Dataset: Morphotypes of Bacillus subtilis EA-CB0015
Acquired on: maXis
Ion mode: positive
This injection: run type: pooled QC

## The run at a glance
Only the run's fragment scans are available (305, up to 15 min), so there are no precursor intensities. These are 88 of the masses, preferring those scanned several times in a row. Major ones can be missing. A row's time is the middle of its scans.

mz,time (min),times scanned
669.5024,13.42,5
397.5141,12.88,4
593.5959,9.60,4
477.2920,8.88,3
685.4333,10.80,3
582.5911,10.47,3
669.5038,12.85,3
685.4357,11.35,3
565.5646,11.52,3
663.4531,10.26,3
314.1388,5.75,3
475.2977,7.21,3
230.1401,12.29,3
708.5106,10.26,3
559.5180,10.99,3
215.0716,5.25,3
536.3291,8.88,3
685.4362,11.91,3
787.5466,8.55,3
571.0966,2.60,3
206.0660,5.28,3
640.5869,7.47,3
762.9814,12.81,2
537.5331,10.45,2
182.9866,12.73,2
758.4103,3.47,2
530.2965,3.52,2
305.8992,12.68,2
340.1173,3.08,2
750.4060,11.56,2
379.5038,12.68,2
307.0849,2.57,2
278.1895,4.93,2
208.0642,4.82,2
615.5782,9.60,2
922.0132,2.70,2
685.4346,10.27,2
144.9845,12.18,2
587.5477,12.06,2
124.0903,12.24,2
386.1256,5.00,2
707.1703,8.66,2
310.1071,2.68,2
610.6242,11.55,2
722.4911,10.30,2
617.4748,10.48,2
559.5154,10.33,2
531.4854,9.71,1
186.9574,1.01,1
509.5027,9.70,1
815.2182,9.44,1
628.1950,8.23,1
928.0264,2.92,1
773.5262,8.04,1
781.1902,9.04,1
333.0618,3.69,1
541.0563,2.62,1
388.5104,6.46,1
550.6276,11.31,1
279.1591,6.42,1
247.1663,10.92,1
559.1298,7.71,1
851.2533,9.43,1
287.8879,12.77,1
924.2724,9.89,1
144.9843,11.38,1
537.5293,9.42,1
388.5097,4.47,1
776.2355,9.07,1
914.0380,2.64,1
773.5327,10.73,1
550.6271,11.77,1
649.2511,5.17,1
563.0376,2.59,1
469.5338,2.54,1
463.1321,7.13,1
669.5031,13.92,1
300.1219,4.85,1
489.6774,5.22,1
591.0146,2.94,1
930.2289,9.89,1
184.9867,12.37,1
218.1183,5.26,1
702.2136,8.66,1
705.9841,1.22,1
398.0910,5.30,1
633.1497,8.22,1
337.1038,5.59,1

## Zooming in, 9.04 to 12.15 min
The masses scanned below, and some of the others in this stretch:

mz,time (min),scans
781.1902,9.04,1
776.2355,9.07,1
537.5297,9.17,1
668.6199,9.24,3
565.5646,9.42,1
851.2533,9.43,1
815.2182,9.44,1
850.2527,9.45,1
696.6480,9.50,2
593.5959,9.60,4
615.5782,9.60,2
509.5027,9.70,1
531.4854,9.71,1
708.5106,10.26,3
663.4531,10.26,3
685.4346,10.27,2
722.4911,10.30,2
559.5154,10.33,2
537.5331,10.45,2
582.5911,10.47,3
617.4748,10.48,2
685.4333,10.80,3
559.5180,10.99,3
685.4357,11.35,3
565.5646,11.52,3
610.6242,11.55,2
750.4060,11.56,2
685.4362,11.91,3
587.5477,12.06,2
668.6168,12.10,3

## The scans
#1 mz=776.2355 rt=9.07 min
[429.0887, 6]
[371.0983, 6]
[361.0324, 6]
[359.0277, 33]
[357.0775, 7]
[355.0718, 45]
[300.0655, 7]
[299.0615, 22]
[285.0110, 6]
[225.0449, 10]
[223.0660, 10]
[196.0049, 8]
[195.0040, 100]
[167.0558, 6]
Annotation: Likely siloxane background ion. This scan alone may not settle the call.

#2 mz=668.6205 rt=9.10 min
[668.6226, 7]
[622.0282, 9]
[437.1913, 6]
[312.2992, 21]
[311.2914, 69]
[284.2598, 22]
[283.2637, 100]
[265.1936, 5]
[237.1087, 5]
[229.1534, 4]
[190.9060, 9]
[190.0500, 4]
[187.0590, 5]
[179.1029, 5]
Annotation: Ion formula probably C41H82NO5+. This scan alone may not settle the call.
Assigned peaks:
668.6226 C41H82NO5+ precursor
284.2598 C17H34NO2+
283.2637 C18H35O2+
265.1936 C20H25+
187.0590 C8H11O5+

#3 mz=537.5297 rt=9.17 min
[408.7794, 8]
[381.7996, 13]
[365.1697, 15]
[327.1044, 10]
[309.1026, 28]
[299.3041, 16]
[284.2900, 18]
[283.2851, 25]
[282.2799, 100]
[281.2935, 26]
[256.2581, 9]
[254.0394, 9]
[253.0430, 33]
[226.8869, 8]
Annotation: Ion formula probably C34H69N2O2+. This scan alone may not settle the call.
Assigned peaks:
299.3041 C18H39N2O+
282.2799 C18H36NO+
281.2935 C18H37N2+
Ranked candidates for C34H68N2O2 [M+H]+:
N-[2-(hexadecanoylamino)ethyl]hexadecanamide, CCCCCCCCCCCCCCCC(=O)NCCNC(=O)CCCCCCCCCCCCCCC 45%
something else 55%

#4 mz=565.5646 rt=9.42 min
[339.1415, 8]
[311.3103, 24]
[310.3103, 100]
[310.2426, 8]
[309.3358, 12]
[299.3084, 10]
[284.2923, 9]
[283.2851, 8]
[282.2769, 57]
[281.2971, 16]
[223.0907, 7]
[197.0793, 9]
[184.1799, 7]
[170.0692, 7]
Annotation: Likely N-[2-(hexadecanoylamino)ethyl]octadecanamide, CCCCCCCCCCCCCCCCCC(=O)NCCNC(=O)CCCCCCCCCCCCCCC or a close isomer (C36H72N2O2, [M+H]+). This scan alone may not settle the call.
Assigned peaks:
310.3103 C20H40NO+
299.3084 C18H39N2O+
281.2971 C18H37N2+

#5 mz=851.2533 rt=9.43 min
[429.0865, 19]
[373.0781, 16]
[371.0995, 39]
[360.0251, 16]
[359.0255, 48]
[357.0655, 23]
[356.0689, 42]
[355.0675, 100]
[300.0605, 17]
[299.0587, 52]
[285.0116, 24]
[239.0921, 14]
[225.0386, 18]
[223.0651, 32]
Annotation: Likely siloxane background ion.

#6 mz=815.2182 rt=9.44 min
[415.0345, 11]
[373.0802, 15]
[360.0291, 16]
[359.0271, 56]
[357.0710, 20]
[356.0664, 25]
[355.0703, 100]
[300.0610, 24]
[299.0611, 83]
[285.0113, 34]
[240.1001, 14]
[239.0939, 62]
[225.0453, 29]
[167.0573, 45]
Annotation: Likely siloxane background ion.

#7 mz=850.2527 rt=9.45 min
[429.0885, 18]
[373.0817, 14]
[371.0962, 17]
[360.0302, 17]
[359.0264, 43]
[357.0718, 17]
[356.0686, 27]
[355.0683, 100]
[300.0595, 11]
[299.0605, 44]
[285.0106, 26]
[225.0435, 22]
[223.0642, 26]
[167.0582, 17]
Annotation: Likely siloxane background ion.

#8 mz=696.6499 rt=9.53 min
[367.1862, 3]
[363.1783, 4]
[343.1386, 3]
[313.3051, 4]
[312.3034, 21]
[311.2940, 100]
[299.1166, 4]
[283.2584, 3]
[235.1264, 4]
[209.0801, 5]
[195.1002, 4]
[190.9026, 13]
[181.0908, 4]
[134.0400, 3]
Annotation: Ion formula probably C43H86NO5+.
Assigned peaks:
311.2940 C20H39O2+

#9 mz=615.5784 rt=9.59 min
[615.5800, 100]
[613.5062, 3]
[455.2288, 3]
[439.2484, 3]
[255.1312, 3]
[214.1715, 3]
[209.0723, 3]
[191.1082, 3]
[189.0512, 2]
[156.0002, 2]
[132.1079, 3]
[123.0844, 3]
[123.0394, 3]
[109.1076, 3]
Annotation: Composition C38H76N2NaO2+; not identified further. Another ion of the same compound would help confirm this.

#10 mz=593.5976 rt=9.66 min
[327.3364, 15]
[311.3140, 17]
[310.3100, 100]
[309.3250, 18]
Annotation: Likely CCCCCCCCCCCCCCCCCC(=O)NCCNC(=O)CCCCCCCCCCCCCCCCC or a close isomer (C38H76N2O2, [M+H]+).
Assigned peaks:
327.3364 C20H43N2O+
310.3100 C20H40NO+
309.3250 C20H41N2+

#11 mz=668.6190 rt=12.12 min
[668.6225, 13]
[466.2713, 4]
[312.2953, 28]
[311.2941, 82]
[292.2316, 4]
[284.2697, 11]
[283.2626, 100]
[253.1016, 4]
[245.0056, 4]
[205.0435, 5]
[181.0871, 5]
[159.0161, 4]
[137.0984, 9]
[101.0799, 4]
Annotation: Ion formula probably C41H82NO5+.
Assigned peaks:
668.6225 C41H82NO5+ precursor
311.2941 C20H39O2+
283.2626 C18H35O2+
181.0871 C10H13O3+

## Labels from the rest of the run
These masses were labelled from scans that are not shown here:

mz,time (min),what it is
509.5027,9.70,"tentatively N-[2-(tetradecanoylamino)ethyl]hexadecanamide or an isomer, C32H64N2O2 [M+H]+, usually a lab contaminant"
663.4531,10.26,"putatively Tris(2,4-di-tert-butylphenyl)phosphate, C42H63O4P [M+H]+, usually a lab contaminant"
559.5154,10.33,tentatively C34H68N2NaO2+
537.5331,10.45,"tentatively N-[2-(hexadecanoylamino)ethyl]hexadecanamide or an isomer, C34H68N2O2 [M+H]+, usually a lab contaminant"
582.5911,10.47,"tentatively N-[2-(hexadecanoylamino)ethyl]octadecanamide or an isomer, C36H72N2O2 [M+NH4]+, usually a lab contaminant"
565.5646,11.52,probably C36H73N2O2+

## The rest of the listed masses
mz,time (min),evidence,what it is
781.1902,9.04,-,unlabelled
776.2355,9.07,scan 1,probably a siloxane background ion
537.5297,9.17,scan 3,tentatively C34H69N2O2+
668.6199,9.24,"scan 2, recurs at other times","tentatively C41H82NO5+ (perhaps background, or a peak's tail)"
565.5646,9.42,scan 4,"likely N-[2-(hexadecanoylamino)ethyl]octadecanamide or an isomer, C36H72N2O2 [M+H]+, usually a lab contaminant"
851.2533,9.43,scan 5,probably a siloxane background ion
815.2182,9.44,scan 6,probably a siloxane background ion
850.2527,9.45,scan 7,probably a siloxane background ion
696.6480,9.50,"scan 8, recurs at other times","tentatively C43H86NO5+ (perhaps background, or a peak's tail)"
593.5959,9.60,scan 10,"likely CCCCCCCCCCCCCCCCCC(=O)NCCNC(=O)CCCCCCCCCCCCCCCCC or an isomer, C38H76N2O2 [M+H]+, usually a lab contaminant"
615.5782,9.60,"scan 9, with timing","probably [M+Na]+ of the molecule that gives 593.5959 (C38H76N2O2), usually a lab contaminant"
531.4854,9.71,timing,"probably [M+Na]+ of the molecule that gives 509.5027 (C32H64N2O2), usually a lab contaminant"
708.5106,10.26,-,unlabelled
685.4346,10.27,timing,"probably [M+Na]+ of the molecule that gives 663.4531 (putatively Tris(2,4-di-tert-butylphenyl)phosphate), usually a lab contaminant"
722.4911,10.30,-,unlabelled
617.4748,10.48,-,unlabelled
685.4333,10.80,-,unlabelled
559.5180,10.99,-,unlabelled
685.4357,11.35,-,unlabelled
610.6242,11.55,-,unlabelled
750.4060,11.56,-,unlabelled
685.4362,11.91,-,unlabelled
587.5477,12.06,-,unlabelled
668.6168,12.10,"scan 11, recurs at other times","tentatively C41H82NO5+ (perhaps background, or a peak's tail)"

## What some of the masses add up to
- At 9.60 min, 2 masses probably come from one molecule, likely CCCCCCCCCCCCCCCCCC(=O)NCCNC(=O)CCCCCCCCCCCCCCCCC or an isomer (C38H76N2O2), usually a lab contaminant: 593.5959 [M+H]+ and 615.5782 [M+Na]+.
- At 9.70 min, 2 masses probably come from one molecule, tentatively N-[2-(tetradecanoylamino)ethyl]hexadecanamide or an isomer (C32H64N2O2), usually a lab contaminant: 509.5027 [M+H]+ and 531.4854 [M+Na]+.
- At 10.26 min, 2 masses probably come from one molecule, putatively Tris(2,4-di-tert-butylphenyl)phosphate (C42H63O4P), usually a lab contaminant: 663.4531 [M+H]+ and 685.4346 [M+Na]+.